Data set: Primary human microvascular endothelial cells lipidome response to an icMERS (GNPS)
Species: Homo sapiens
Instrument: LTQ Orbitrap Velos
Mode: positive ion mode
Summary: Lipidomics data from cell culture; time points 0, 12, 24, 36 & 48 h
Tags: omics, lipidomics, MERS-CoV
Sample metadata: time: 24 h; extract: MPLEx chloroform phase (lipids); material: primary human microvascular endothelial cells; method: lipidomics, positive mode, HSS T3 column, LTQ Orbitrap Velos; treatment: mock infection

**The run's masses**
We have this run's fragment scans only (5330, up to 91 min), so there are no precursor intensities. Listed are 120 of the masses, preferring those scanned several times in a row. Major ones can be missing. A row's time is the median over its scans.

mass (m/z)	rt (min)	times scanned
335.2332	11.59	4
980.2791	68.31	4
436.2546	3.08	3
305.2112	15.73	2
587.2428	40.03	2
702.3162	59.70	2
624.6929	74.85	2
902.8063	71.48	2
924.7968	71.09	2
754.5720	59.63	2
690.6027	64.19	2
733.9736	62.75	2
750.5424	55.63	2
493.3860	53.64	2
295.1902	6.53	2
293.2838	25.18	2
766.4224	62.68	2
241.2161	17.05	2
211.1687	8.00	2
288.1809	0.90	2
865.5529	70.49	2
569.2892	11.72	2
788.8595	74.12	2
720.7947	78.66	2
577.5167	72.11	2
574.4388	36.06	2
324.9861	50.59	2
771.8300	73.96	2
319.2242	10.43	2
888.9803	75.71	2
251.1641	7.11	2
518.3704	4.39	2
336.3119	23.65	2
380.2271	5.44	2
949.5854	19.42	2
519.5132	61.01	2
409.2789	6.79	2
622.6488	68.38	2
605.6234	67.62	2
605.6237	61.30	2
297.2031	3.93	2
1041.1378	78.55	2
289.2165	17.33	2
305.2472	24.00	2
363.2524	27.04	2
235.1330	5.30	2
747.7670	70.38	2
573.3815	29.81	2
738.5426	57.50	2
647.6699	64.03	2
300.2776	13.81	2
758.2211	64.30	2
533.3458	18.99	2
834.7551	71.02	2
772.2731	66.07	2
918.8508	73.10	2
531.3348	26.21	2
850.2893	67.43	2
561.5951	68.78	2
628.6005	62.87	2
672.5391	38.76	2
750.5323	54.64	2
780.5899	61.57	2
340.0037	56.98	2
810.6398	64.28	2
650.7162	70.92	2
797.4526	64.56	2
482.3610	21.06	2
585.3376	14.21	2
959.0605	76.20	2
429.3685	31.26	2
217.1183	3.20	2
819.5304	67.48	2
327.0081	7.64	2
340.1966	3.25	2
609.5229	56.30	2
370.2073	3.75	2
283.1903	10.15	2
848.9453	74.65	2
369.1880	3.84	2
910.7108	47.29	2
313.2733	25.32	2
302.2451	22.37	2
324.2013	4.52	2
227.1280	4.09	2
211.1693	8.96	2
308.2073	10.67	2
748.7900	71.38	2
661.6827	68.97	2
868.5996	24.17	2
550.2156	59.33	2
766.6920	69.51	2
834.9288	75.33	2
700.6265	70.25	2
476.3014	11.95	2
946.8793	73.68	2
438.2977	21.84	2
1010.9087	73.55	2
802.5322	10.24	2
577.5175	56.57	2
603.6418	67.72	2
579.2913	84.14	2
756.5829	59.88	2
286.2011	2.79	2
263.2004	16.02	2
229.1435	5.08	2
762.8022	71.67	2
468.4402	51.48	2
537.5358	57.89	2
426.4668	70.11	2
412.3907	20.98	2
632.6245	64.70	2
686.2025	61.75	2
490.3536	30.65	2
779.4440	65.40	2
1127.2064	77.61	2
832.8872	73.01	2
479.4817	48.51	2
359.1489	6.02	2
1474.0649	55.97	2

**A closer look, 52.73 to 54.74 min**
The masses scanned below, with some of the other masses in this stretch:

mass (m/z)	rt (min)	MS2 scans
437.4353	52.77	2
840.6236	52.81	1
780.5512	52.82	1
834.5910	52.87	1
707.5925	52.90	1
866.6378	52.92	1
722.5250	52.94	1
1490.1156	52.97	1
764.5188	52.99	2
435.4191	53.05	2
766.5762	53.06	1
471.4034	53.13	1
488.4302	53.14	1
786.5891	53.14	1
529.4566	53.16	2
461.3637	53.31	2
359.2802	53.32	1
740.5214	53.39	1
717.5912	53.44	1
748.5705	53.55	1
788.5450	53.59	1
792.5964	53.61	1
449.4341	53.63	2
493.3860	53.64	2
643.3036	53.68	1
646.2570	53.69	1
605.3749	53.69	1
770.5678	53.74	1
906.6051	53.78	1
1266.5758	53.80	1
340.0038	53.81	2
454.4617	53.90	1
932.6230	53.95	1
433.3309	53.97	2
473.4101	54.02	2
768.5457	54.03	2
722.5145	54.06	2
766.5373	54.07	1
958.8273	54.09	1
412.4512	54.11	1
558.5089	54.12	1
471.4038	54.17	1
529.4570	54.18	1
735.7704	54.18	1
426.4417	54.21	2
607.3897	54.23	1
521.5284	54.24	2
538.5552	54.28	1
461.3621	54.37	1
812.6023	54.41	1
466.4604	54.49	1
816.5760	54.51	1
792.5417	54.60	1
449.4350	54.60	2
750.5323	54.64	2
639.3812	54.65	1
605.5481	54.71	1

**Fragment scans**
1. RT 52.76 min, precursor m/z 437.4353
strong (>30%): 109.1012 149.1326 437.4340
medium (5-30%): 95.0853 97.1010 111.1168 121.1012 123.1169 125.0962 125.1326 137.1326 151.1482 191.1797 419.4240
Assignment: Ion formula C29H57O2+; adduct and structure open.
Fragment ions: 95.0853: C7H11+ | 97.1010: C7H13+ | 109.1012: C8H13+ | 111.1168: C8H15+ | 121.1012: C9H13+ | 123.1169: C9H15+ | 125.0962: C8H13O+ | 125.1326: C9H17+ | 137.1326: C10H17+ | 149.1326: C11H17+ | 151.1482: C11H19+ | 191.1797: C14H23+ | 419.4240: C29H55O+ (loss of H2O) | 437.4340: C29H57O2+ (precursor)

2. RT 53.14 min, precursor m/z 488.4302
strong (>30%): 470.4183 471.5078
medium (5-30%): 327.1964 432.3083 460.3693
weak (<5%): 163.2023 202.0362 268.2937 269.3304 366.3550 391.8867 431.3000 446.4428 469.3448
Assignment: Tentative composition C28H58NO5+. Much of the strong signal is not assigned to this ion.

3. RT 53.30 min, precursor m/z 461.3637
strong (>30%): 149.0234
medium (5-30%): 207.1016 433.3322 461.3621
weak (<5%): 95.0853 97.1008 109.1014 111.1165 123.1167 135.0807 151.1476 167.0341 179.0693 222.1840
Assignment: Ion formula C29H49O4+; adduct and structure open. Class: Benzene and substituted derivatives.
Fragment ions: 149.0234: C8H5O3+ | 207.1016: C12H15O3+ | 433.3322: C27H45O4+ (loss of C2H4) | 461.3621: C29H49O4+ (precursor)

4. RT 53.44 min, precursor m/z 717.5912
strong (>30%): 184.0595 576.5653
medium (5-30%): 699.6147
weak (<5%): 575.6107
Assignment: Tentative composition C40H82N2O6P+. A better scan would help confirm this.

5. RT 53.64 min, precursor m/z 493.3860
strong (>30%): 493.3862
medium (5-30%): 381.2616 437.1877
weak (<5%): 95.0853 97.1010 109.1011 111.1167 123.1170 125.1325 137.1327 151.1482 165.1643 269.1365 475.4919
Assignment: Ion C28H54NaO5+, likely [M+Na]+ of C28H54O5; structure open.
Structure candidates for C28H54O5 [M+Na]+, most likely first: dioctyl 2-(8-hydroxyoctyl)-2-methylpropanedioate, CCCCCCCCOC(=O)C(C)(CCCCCCCCO)C(=O)OCCCCCCCC: 5% | 2-ethylhexyl 6-[6-(2-ethylhexoxy)-6-oxohexoxy]hexanoate, CCCCC(CC)COC(=O)CCCCCOCCCCCC(=O)OCC(CC)CCCC: 5% | not listed: 90%
Fragment ions: 95.0853: C7H11+ | 97.1010: C7H13+ | 109.1011: C8H13+ | 111.1167: C8H15+ | 123.1170: C9H15+ | 137.1327: C10H17+ | 151.1482: C11H19+ | 269.1365: C12H22NaO5+ | 381.2616: C20H38NaO5+ (loss of C8H16) | 493.3862: C28H54NaO5+ (precursor)

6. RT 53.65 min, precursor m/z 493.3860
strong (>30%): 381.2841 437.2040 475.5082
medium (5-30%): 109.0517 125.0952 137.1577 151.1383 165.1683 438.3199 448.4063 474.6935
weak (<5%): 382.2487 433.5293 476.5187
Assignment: Ion formula C28H54NaO5+; adduct and structure open. A better scan would help confirm this. Much of the strong signal is not assigned to this ion.

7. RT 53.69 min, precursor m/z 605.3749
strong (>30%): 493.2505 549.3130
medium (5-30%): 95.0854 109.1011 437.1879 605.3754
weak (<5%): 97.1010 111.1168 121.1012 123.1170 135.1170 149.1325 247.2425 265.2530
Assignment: Neutral losses: C4H8 to 549.3130. Candidate ion formulas, none certain: C38H54O4P+ 0.56; C27H57O14+ 0.21; C28H53N4O10+ 0.18. If right, neutral C38H53O4P, [M+H]+. Under C38H54O4P+: peaks explained: 549.3130 C34H46O4P+, 493.2505 C30H38O4P+, 437.1879 C26H30O4P+, 109.1011 C8H13+, 95.0854 C7H11+. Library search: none.

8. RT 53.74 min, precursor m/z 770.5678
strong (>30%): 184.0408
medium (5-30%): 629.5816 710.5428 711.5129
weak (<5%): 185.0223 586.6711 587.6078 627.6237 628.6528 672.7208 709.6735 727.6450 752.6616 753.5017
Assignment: Tentative composition C43H81NO8P+.

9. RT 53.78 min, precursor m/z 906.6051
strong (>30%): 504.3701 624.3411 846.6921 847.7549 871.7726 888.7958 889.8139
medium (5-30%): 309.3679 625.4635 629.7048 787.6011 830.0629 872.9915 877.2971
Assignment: Tentative composition C47H89NO13P+. A better scan would help confirm this. Much of the strong signal is not assigned to this ion.

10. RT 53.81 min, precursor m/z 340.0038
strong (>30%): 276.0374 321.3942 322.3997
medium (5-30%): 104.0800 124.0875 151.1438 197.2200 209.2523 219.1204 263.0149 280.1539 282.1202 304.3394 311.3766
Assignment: Tentative composition C14H11ClNO5S+. A better scan would help confirm this. Much of the strong signal is not assigned to this ion.

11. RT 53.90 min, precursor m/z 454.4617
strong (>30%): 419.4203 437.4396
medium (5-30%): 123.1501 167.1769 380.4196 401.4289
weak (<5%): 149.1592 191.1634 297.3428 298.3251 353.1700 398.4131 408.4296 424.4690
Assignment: Tentative composition C29H60NO2+.

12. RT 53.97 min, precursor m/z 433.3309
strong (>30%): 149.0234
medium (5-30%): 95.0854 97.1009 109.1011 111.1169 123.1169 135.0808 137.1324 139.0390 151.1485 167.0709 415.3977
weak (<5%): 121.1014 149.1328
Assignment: Ion formula C27H45O4+; adduct and structure open. Class: Benzene and substituted derivatives.
Fragment ions: 95.0854: C7H11+ | 97.1009: C7H13+ | 109.1011: C8H13+ | 111.1169: C8H15+ | 121.1014: C9H13+ | 123.1169: C9H15+ | 135.0808: C9H11O+ | 137.1324: C10H17+ | 139.0390: C7H7O3+ | 149.0234: C8H5O3+ | 149.1328: C11H17+ | 151.1485: C11H19+ | 167.0709: C9H11O3+

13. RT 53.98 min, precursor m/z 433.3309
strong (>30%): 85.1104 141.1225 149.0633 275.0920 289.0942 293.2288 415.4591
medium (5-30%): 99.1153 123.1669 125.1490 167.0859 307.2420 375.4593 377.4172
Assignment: Ion formula C27H45O4+; adduct and structure open. A better scan would help confirm this. Much of the strong signal is not assigned to this ion.

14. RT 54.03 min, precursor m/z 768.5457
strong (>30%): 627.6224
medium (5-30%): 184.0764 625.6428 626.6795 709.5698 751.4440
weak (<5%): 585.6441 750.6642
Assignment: Tentative composition C43H77NO8P+. What was isolated is the M+2 isotope of that ion.

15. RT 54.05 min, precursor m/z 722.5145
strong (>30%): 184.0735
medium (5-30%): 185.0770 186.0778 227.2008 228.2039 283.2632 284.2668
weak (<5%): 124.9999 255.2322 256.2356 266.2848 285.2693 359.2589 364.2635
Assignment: Ion formula C41H73NO7P+; adduct and structure open. Class: Glycerophospholipids.
Fragment ions: 184.0735: C5H15NO4P+ | 227.2008: C14H27O2+ | 255.2322: C16H31O2+ | 283.2632: C18H35O2+

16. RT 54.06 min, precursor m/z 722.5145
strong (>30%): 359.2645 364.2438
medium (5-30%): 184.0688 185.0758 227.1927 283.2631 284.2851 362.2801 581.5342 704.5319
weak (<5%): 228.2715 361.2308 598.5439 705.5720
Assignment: Ion formula C41H73NO7P+; adduct and structure open. A better scan would help confirm this.

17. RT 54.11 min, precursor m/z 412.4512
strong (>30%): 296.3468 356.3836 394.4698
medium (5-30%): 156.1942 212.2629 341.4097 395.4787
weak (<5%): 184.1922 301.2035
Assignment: Ion formula C27H58NO+; adduct and structure open. A better scan would help confirm this.

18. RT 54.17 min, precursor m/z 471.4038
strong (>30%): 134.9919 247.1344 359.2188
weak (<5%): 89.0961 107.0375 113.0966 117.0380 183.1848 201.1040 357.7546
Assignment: Tentative composition C28H55O5+. This ion alone may not settle the call. Much of the strong signal is not assigned to this ion.

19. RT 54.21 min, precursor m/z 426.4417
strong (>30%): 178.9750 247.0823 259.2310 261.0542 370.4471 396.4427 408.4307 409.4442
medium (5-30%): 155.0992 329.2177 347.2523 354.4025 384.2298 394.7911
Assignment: Neutral losses: H2O to 408.4307. No confident formula. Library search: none.

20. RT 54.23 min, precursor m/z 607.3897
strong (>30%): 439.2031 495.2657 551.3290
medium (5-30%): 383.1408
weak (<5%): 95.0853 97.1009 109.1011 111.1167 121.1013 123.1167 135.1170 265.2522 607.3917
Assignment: Ion C38H56O4P+, likely [M+H]+ of C38H55O4P; structure open. Class: Organic phosphoric acids and derivatives.
Structure candidates for C38H55O4P [M+H]+, most likely first: CC(C)(C)c1ccc(OP(=O)(Oc2ccc(C(C)(C)C)cc2C(C)(C)C)Oc2ccc(C(C)(C)C)cc2C(C)(C)C)cc1 (in silico): 16% | (2-tert-butylphenyl) bis(2,4-ditert-butylphenyl) phosphate, CC(C)(C)c1ccc(OP(=O)(Oc2ccccc2C(C)(C)C)Oc2ccc(C(C)(C)C)cc2C(C)(C)C)c(C(C)(C)C)c1: 4% | not listed: 80%
Fragment ions: 383.1408: C22H24O4P+ | 439.2031: C26H32O4P+ (loss of C12H24) | 495.2657: C30H40O4P+ (loss of C8H16) | 551.3290: C34H48O4P+ (loss of C4H8) | 607.3917: C38H56O4P+ (precursor)

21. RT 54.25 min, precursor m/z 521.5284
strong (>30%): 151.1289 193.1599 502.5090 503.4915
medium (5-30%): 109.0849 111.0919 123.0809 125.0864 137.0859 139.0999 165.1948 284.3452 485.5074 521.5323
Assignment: Tentative composition C35H69O2+. A better scan would help confirm this. Much of the strong signal is not assigned to this ion.

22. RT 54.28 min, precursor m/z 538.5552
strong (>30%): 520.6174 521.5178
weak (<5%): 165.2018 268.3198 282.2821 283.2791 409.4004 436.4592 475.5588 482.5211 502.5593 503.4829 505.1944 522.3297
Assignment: Tentative composition C35H72NO2+.

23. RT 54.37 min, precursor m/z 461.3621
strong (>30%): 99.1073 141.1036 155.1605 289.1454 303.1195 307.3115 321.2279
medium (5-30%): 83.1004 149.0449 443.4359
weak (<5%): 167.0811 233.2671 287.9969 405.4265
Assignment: Ion formula C29H49O4+; adduct and structure open. A better scan would help confirm this. Much of the strong signal is not assigned to this ion.

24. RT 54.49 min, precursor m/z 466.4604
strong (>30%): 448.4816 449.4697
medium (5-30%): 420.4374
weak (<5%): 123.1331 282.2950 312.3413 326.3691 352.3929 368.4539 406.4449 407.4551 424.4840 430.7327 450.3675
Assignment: Tentative composition C30H60NO2+. A better scan would help confirm this. Much of the strong signal is not assigned to this ion.

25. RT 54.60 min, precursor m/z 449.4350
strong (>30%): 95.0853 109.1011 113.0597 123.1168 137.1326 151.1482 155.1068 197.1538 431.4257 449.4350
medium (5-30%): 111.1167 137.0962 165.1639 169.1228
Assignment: Tentative composition C30H57O2+. A better scan would help confirm this.
Fragment ions: 95.0853: C7H11+ | 109.1011: C8H13+ | 111.1167: C8H15+ | 113.0597: C6H9O2+ | 123.1168: C9H15+ | 137.0962: C9H13O+ | 137.1326: C10H17+ | 151.1482: C11H19+ | 155.1068: C9H15O2+ | 165.1639: C12H21+ | 169.1228: C10H17O2+ | 197.1538: C12H21O2+ | 431.4257: C30H55O+ (loss of H2O) | 449.4350: C30H57O2+ (precursor)

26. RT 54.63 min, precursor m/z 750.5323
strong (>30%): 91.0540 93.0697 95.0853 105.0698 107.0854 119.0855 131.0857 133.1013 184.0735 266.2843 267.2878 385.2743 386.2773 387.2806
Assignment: By mass alone: 133.1013 C10H13+, 131.0857 C10H11+, 119.0855 C9H11+, 107.0854 C8H11+, 105.0698 C8H9+, 95.0853 C7H11+, 93.0697 C7H9+, 91.0540 C7H7+. No confident formula. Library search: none.

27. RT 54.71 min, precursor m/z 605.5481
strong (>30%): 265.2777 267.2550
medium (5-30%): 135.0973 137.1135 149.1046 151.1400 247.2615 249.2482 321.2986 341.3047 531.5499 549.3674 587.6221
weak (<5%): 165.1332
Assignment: Tentative composition C39H73O4+. A better scan would help confirm this. Much of the strong signal is not assigned to this ion.

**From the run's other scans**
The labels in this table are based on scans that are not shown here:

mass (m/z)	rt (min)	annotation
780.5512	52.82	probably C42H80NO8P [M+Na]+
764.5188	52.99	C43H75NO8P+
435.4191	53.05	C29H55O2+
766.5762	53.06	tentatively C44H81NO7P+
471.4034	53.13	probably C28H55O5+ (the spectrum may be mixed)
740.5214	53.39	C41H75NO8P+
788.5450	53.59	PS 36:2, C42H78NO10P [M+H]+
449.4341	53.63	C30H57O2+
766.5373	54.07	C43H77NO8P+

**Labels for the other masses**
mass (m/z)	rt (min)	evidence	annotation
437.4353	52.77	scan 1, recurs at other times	C29H57O2+ (perhaps background, or a peak's tail)
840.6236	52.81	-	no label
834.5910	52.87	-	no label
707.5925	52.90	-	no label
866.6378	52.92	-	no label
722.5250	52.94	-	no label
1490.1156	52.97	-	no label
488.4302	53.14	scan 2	tentatively C28H58NO5+ (the spectrum may be mixed)
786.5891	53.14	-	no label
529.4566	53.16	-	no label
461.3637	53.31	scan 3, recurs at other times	C29H49O4+ (perhaps background, or a peak's tail)
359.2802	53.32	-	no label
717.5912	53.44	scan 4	tentatively C40H82N2O6P+
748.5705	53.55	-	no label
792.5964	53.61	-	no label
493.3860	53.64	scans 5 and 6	probably C28H54O5 [M+Na]+
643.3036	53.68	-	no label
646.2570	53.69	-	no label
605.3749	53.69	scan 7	no label
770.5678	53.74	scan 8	tentatively C43H81NO8P+
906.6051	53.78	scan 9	tentatively C47H89NO13P+ (the spectrum may be mixed)
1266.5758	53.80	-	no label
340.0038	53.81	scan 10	tentatively C14H11ClNO5S+ (the spectrum may be mixed)
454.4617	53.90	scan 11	tentatively C29H60NO2+
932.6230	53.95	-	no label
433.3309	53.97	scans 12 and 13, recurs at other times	C27H45O4+ (perhaps background, or a peak's tail)
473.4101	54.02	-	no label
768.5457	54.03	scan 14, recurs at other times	perhaps an isotope peak of C43H77NO8P+ (perhaps background, or a peak's tail)
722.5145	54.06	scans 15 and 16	C41H73NO7P+
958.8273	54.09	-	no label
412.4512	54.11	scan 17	probably C27H58NO+
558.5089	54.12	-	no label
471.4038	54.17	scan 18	tentatively C28H55O5+ (the spectrum may be mixed)
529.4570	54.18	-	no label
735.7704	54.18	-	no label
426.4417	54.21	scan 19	no label
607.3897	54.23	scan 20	probably C38H55O4P [M+H]+
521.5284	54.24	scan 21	tentatively C35H69O2+ (the spectrum may be mixed)
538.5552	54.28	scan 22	tentatively C35H72NO2+
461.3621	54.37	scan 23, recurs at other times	probably C29H49O4+ (the spectrum may be mixed) (perhaps background, or a peak's tail)
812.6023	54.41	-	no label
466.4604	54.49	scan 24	tentatively C30H60NO2+ (the spectrum may be mixed)
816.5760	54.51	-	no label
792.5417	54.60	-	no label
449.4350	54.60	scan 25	tentatively C30H57O2+
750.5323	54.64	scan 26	no label
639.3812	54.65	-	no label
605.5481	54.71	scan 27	tentatively C39H73O4+ (the spectrum may be mixed)